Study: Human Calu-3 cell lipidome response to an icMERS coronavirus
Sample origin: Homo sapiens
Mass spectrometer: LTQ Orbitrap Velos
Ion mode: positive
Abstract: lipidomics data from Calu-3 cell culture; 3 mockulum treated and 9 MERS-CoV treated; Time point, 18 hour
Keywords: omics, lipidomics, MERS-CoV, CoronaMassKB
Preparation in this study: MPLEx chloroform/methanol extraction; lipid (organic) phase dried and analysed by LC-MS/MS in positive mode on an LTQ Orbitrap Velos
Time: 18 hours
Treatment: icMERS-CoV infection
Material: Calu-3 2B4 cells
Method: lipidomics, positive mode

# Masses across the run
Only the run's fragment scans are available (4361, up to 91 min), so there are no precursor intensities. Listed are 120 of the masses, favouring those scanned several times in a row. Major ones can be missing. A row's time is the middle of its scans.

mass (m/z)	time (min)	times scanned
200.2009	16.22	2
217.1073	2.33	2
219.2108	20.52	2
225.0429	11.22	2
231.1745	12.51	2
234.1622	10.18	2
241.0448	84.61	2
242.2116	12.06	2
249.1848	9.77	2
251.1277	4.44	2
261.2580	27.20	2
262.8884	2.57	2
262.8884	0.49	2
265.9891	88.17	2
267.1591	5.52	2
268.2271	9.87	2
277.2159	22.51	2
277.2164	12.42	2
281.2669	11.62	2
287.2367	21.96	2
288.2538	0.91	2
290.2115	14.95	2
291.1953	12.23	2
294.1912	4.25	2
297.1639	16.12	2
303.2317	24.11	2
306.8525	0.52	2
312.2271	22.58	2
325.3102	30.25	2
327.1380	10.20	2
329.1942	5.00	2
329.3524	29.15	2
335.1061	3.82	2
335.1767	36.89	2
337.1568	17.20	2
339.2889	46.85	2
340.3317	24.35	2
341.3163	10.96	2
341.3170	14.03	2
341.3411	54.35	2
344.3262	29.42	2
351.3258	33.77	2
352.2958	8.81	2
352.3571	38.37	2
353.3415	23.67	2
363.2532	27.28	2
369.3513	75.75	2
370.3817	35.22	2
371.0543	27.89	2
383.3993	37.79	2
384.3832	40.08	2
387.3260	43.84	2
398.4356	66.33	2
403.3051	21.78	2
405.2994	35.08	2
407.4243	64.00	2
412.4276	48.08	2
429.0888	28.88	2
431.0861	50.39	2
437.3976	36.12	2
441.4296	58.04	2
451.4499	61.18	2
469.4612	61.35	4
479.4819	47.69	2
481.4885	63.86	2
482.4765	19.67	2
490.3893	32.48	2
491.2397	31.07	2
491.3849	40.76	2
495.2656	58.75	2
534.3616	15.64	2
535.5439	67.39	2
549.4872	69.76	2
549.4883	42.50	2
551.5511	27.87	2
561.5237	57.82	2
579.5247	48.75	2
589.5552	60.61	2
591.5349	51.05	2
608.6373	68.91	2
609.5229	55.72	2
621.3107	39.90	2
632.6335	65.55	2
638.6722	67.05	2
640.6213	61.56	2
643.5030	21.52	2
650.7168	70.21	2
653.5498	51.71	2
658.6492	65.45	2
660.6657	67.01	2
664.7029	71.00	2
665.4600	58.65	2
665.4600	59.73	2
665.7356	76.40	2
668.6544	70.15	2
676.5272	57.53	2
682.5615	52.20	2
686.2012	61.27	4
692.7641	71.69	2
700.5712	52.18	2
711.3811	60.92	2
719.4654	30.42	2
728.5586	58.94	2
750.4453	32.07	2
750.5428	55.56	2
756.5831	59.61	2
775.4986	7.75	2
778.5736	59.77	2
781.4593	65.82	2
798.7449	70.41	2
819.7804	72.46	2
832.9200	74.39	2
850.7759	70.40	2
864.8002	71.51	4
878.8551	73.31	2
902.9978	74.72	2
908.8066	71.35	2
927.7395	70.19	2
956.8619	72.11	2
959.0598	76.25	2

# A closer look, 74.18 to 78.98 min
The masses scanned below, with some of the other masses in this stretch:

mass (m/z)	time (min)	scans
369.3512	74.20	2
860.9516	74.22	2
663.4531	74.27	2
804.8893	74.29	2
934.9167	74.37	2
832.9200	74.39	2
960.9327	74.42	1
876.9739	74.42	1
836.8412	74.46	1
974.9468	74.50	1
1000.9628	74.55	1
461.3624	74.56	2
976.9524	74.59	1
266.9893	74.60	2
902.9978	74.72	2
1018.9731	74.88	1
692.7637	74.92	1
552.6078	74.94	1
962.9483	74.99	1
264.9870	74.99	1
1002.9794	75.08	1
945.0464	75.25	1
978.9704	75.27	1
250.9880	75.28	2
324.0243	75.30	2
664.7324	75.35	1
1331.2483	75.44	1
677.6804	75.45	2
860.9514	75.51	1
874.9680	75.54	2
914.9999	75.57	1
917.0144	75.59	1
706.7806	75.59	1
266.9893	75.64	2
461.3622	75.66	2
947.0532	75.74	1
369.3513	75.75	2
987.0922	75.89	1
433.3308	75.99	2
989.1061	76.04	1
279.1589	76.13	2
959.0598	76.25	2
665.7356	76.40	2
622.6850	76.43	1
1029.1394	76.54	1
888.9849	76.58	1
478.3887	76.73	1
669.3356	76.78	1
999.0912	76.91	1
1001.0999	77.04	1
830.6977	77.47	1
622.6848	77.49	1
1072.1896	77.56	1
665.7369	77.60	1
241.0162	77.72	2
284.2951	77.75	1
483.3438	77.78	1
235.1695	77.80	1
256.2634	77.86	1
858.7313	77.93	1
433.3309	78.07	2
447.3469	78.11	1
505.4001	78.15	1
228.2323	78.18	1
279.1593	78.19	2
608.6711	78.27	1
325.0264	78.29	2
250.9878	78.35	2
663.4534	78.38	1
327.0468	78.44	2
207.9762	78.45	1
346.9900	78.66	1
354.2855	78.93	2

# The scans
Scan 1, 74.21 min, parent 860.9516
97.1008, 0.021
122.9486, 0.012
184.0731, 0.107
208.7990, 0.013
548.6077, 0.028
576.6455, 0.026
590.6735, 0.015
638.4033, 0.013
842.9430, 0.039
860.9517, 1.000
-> Neutral losses: H2O to 842.9430. Small ions: 97.1008 C7H13+.

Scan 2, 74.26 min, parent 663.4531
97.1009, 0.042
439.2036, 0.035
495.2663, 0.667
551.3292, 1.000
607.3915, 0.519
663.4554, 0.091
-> [M+H]+ of C42H63O4P; best candidate, uncertain: Tris(2,4-di-tert-butylphenyl)phosphate, CC(C)(C)c1ccc(OP(=O)(Oc2ccc(C(C)(C)C)cc2C(C)(C)C)Oc2ccc(C(C)(C)C)cc2C(C)(C)C)c(C(C)(C)C)c1. (p = 0.54). Class: Organic phosphoric acids and derivatives.
Structure candidates for C42H63O4P [M+H]+, most likely first: Tris(2,4-di-tert-butylphenyl)phosphate, CC(C)(C)c1ccc(OP(=O)(Oc2ccc(C(C)(C)C)cc2C(C)(C)C)Oc2ccc(C(C)(C)C)cc2C(C)(C)C)c(C(C)(C)C)c1 0.54 | tris(3,5-ditert-butylphenyl) phosphate, CC(C)(C)c1cc(OP(=O)(Oc2cc(C(C)(C)C)cc(C(C)(C)C)c2)Oc2cc(C(C)(C)C)cc(C(C)(C)C)c2)cc(C(C)(C)C)c1 0.04 | other 0.42
Peak assignments: 663.4554 precursor | 607.3915 C38H56O4P+ loss of C4H8 | 551.3292 C34H48O4P+ | 495.2663 C30H40O4P+ | 97.1009 C7H13+

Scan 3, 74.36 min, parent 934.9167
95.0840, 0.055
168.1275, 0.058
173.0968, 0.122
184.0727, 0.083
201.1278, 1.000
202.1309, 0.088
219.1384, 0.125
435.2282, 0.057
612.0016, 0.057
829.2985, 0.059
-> Tentative composition C60H120NO5+.
Peak assignments: 219.1384 C14H19O2+ | 201.1278 C14H17O+ | 173.0968 C12H13O+

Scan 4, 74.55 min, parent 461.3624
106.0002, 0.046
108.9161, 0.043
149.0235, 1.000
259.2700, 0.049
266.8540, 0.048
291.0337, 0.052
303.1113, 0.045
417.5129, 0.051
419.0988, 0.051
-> Tentative composition C29H49O4+. (p = 0.71). Class: Benzene and substituted derivatives.
Structure candidates for C29H48O4 [M+H]+, most likely first: 1-O-decyl 2-O-undecyl benzene-1,2-dicarboxylate, CCCCCCCCCCCOC(=O)c1ccccc1C(=O)OCCCCCCCCCC 0.17 | 1-O-decyl 2-O-(9-methyldecyl) benzene-1,2-dicarboxylate, CCCCCCCCCCOC(=O)c1ccccc1C(=O)OCCCCCCCCC(C)C 0.06 | 1-O-hexadecyl 2-O-(3-methylbutyl) benzene-1,2-dicarboxylate, CCCCCCCCCCCCCCCCOC(=O)c1ccccc1C(=O)OCCC(C)C 0.05 | 2-O-(8-methylnonyl) 1-O-undecyl benzene-1,2-dicarboxylate, CCCCCCCCCCCOC(=O)c1ccccc1C(=O)OCCCCCCCC(C)C 0.04 | 2-O-hexan-3-yl 1-O-pentadecyl benzene-1,2-dicarboxylate, CCCCCCCCCCCCCCCOC(=O)c1ccccc1C(=O)OC(CC)CCC 0.04 | other 0.64
Peak assignments: 149.0235 C8H5O3+

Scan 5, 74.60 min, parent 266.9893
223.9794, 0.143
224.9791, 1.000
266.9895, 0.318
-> Likely inorganic or metal-containing ion. (p = 0.80)

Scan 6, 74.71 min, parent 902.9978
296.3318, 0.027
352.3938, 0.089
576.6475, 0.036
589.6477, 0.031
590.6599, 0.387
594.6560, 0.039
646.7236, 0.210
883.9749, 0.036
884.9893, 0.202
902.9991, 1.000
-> Tentative composition C62H128NO+. (p = 0.57).
Structure candidates for C62H127NO [M+H]+, most likely first: CCCCCCCCCCCCCCCCCCCCCC[N+]([O-])(CCCCCCCCCCCCCCCCCC)CCCCCCCCCCCCCCCCCCCCCC (in silico) 0.17 | other 0.83
Peak assignments: 902.9991 precursor | 884.9893 C62H126N+ loss of H2O | 646.7236 C45H92N+ | 594.6560 C40H84NO+ | 590.6599 C41H84N+ | 352.3938 C24H50N+ | 296.3318 C20H42N+

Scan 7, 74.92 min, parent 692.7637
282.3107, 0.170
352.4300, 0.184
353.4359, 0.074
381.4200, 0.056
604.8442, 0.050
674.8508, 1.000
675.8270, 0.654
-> Likely inorganic or metal-containing ion. (p = 0.65)

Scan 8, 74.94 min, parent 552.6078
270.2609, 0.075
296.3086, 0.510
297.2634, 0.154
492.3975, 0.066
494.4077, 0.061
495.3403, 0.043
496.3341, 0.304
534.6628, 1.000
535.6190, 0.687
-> Likely inorganic or metal-containing ion. A better scan would help confirm this. (p = 0.78)

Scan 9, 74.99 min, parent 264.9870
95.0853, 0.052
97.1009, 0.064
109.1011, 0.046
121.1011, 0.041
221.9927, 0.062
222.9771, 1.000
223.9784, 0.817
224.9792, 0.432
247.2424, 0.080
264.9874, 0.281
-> Neutral losses: C2H2O to 222.9771.

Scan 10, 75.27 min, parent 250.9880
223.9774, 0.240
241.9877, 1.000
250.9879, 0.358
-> Likely inorganic or metal-containing ion. (p = 0.80)

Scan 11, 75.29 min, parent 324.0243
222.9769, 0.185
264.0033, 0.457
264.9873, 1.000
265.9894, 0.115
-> Neutral losses: C2H4O2 to 264.0033. Tentative formulas, best first: C8H16KNO8P+, score 0.38.

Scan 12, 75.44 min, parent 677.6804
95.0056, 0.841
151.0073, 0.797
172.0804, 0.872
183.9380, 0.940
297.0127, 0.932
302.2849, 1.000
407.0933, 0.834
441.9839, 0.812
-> Tentative composition C45H89O3+. A better scan would help confirm this.

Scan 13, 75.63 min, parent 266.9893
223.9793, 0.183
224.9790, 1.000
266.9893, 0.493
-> Likely inorganic or metal-containing ion. (p = 0.80)

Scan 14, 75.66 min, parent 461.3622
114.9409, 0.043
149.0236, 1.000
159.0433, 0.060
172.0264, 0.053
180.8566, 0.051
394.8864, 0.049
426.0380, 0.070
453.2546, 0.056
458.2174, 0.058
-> Tentative composition C29H49O4+. (p = 0.60). Class: Benzene and substituted derivatives.
Structure candidates for C29H48O4 [M+H]+, most likely first: 1-O-decyl 2-O-undecyl benzene-1,2-dicarboxylate, CCCCCCCCCCCOC(=O)c1ccccc1C(=O)OCCCCCCCCCC 0.17 | 1-O-decyl 2-O-(9-methyldecyl) benzene-1,2-dicarboxylate, CCCCCCCCCCOC(=O)c1ccccc1C(=O)OCCCCCCCCC(C)C 0.05 | 1-O-hexadecyl 2-O-(3-methylbutyl) benzene-1,2-dicarboxylate, CCCCCCCCCCCCCCCCOC(=O)c1ccccc1C(=O)OCCC(C)C 0.04 | 2-O-(8-methylnonyl) 1-O-undecyl benzene-1,2-dicarboxylate, CCCCCCCCCCCOC(=O)c1ccccc1C(=O)OCCCCCCCC(C)C 0.03 | other 0.71
Peak assignments: 159.0433 C10H7O2+ | 149.0236 C8H5O3+

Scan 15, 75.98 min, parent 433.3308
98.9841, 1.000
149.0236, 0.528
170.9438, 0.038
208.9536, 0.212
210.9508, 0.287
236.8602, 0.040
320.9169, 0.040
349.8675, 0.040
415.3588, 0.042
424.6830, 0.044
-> Tentative composition C27H45O4+. A better scan would help confirm this. Much of the strong signal is not assigned to this ion.

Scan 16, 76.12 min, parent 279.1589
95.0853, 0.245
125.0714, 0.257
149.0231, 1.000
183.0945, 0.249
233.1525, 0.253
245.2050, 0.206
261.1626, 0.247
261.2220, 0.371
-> C16H23O4+; most likely C16H22O4 as [M+H]+. No structure assigned.

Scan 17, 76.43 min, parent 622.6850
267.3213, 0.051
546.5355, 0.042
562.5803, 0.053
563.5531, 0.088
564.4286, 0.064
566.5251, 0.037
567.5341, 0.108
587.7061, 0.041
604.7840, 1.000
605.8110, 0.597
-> Likely inorganic or metal-containing ion. (p = 0.65)

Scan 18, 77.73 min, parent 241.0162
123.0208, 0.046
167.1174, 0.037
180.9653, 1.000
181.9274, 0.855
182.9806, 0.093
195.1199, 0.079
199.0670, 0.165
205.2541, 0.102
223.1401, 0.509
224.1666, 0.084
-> Likely inorganic or metal-containing ion. (p = 0.80)

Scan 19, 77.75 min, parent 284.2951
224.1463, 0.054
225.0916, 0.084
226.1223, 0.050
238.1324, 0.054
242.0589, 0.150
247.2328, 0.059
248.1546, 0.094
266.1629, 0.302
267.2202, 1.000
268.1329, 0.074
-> Tentative composition C18H38NO+. Much of the strong signal is not assigned to this ion.

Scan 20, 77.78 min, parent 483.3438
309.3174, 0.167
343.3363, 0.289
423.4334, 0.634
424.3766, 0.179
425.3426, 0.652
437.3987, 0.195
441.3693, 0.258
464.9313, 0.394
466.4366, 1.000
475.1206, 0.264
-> Tentative composition C29H48NaO4+. This ion alone may not settle the call.

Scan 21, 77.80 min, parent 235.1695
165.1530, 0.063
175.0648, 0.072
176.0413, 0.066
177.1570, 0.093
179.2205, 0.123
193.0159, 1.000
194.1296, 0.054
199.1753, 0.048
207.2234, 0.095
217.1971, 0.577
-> Tentative composition C15H23O2+. A better scan would help confirm this. Much of the strong signal is not assigned to this ion.

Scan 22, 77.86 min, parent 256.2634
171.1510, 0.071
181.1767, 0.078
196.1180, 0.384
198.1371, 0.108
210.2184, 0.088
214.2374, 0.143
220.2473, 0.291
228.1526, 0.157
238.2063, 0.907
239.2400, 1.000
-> Tentative composition C16H34NO+. Much of the strong signal is not assigned to this ion.

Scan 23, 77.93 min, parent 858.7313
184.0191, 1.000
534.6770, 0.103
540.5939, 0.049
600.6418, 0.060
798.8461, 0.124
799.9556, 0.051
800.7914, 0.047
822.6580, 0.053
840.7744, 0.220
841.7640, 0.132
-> Tentative composition C50H101NO7P+. This ion alone may not settle the call. Much of the strong signal is not assigned to this ion.

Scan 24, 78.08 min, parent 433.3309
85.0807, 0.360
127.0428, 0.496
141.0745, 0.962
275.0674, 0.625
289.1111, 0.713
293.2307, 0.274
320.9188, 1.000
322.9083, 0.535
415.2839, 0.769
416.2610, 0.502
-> Tentative composition C27H45O4+. Much of the strong signal is not assigned to this ion.

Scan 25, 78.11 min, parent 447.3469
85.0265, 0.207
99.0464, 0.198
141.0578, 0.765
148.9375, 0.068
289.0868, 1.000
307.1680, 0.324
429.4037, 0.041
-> Tentative composition C28H47O4+. A better scan would help confirm this. Much of the strong signal is not assigned to this ion.

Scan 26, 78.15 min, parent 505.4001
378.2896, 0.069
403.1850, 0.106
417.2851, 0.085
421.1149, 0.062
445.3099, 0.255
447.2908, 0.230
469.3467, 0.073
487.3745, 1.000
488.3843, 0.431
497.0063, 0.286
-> Tentative composition C30H53N2O4+. A better scan would help confirm this. Much of the strong signal is not assigned to this ion.

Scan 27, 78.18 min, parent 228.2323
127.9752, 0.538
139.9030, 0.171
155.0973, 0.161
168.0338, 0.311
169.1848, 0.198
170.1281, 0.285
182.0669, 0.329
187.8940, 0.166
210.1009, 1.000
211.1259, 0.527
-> Tentative composition C14H30NO+. Much of the strong signal is not assigned to this ion.

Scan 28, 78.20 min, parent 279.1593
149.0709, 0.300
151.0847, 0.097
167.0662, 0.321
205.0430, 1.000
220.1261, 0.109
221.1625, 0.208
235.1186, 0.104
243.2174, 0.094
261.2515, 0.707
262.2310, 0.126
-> Composition C16H23O4+; not identified further. A better scan would help confirm this. Much of the strong signal is not assigned to this ion.

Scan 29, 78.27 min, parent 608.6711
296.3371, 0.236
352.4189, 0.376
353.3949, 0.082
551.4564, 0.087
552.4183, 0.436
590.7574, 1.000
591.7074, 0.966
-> Tentative composition C41H86NO+. A better scan would help confirm this.

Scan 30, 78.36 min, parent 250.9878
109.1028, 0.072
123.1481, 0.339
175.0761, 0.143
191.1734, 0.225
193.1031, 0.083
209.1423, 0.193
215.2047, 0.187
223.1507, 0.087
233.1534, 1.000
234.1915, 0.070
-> Likely inorganic or metal-containing ion. A better scan would help confirm this. (p = 0.78)

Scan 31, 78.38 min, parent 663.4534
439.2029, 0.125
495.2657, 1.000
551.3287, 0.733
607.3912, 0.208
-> [M+H]+ of C42H63O4P; best candidate, uncertain: Tris(2,4-di-tert-butylphenyl)phosphate, CC(C)(C)c1ccc(OP(=O)(Oc2ccc(C(C)(C)C)cc2C(C)(C)C)Oc2ccc(C(C)(C)C)cc2C(C)(C)C)c(C(C)(C)C)c1. (p = 0.54). Class: Organic phosphoric acids and derivatives.
Structure candidates for C42H63O4P [M+H]+, most likely first: Tris(2,4-di-tert-butylphenyl)phosphate, CC(C)(C)c1ccc(OP(=O)(Oc2ccc(C(C)(C)C)cc2C(C)(C)C)Oc2ccc(C(C)(C)C)cc2C(C)(C)C)c(C(C)(C)C)c1 0.54 | tris(3,5-ditert-butylphenyl) phosphate, CC(C)(C)c1cc(OP(=O)(Oc2cc(C(C)(C)C)cc(C(C)(C)C)c2)Oc2cc(C(C)(C)C)cc(C(C)(C)C)c2)cc(C(C)(C)C)c1 0.04 | other 0.42
Peak assignments: 607.3912 C38H56O4P+ loss of C4H8 | 551.3287 C34H48O4P+ | 495.2657 C30H40O4P+ | 439.2029 C26H32O4P+

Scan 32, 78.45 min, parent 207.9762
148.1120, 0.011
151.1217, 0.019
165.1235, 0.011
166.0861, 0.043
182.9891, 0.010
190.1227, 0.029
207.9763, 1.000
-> Unknown.

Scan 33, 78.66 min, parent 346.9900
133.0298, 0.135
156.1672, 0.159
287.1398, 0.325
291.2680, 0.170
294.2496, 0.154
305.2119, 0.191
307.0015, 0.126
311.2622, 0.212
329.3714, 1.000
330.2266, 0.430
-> Tentative composition C6H14NaO11P2+. Much of the strong signal is not assigned to this ion.

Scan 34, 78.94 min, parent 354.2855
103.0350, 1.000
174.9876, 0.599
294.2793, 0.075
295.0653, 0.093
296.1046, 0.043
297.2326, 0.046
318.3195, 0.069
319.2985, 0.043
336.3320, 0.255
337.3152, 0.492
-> Tentative composition C17H40NO6+. This spectrum alone may not be enough to confirm it. Much of the strong signal is not assigned to this ion.

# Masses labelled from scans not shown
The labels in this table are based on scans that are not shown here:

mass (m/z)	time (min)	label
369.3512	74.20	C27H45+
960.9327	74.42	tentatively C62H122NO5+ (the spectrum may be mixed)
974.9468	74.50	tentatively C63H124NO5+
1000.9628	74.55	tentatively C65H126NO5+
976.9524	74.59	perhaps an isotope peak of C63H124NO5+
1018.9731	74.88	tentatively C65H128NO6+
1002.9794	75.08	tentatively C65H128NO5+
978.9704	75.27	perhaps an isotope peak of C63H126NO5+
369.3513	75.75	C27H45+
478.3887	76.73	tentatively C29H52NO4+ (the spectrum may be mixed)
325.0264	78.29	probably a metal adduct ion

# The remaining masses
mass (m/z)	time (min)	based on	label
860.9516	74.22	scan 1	unlabelled
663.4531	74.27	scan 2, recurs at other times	tentatively Tris(2,4-di-tert-butylphenyl)phosphate, C42H63O4P [M+H]+, usually a lab contaminant (perhaps background, or a peak's tail)
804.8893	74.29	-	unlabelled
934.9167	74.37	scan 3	tentatively C60H120NO5+
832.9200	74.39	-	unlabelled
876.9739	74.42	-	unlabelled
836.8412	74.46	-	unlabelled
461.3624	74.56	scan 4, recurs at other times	tentatively C29H49O4+ (perhaps background, or a peak's tail)
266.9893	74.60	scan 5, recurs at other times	probably an inorganic or metal-containing ion (perhaps background, or a peak's tail)
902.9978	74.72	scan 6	tentatively C62H128NO+
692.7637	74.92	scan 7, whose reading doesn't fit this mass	unlabelled
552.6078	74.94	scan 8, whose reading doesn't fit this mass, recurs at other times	unlabelled (perhaps background, or a peak's tail)
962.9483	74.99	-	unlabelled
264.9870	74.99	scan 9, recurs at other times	unlabelled (perhaps background, or a peak's tail)
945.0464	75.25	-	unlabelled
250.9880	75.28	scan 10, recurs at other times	probably an inorganic or metal-containing ion (perhaps background, or a peak's tail)
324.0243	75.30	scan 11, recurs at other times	unlabelled (perhaps background, or a peak's tail)
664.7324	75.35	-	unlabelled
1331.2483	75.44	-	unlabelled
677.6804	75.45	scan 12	tentatively C45H89O3+
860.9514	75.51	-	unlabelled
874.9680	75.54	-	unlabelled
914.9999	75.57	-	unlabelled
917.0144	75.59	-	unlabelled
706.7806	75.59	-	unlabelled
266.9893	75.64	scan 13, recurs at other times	probably an inorganic or metal-containing ion (perhaps background, or a peak's tail)
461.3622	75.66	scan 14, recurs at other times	tentatively C29H49O4+ (perhaps background, or a peak's tail)
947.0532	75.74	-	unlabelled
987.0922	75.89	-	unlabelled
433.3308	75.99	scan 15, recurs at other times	tentatively C27H45O4+ (the spectrum may be mixed) (perhaps background, or a peak's tail)
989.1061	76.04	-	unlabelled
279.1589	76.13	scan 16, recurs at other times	probably C16H22O4 [M+H]+ (perhaps background, or a peak's tail)
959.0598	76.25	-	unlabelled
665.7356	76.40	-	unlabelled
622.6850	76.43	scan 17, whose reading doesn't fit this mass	unlabelled
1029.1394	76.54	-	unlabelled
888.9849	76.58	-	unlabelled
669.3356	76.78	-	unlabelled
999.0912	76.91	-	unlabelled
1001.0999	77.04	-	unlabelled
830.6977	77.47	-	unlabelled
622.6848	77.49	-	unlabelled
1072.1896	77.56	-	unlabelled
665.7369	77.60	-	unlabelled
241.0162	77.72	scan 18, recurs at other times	probably an inorganic or metal-containing ion (perhaps background, or a peak's tail)
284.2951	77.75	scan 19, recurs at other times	tentatively C18H38NO+ (the spectrum may be mixed) (perhaps background, or a peak's tail)
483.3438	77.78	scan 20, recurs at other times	tentatively C29H48NaO4+ (perhaps background, or a peak's tail)
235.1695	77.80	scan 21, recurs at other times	tentatively C15H23O2+ (the spectrum may be mixed) (perhaps background, or a peak's tail)
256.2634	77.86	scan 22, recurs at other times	tentatively C16H34NO+ (the spectrum may be mixed) (perhaps background, or a peak's tail)
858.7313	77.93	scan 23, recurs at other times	tentatively C50H101NO7P+ (the spectrum may be mixed) (perhaps background, or a peak's tail)
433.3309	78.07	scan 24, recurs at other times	tentatively C27H45O4+ (the spectrum may be mixed) (perhaps background, or a peak's tail)
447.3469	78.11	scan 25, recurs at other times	tentatively C28H47O4+ (the spectrum may be mixed) (perhaps background, or a peak's tail)
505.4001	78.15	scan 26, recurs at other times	tentatively C30H53N2O4+ (the spectrum may be mixed) (perhaps background, or a peak's tail)
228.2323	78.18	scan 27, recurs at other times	tentatively C14H30NO+ (the spectrum may be mixed) (perhaps background, or a peak's tail)
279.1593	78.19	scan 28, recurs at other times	probably C16H23O4+ (the spectrum may be mixed) (perhaps background, or a peak's tail)
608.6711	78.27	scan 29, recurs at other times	tentatively C41H86NO+ (perhaps background, or a peak's tail)
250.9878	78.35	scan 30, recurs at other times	probably an inorganic or metal-containing ion (perhaps background, or a peak's tail)
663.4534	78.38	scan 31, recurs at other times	tentatively Tris(2,4-di-tert-butylphenyl)phosphate, C42H63O4P [M+H]+, usually a lab contaminant (perhaps background, or a peak's tail)
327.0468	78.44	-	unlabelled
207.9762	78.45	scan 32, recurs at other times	unlabelled (perhaps background, or a peak's tail)
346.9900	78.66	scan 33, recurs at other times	tentatively C6H14NaO11P2+ (the spectrum may be mixed) (perhaps background, or a peak's tail)
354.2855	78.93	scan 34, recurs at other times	tentatively C17H40NO6+ (the spectrum may be mixed) (perhaps background, or a peak's tail)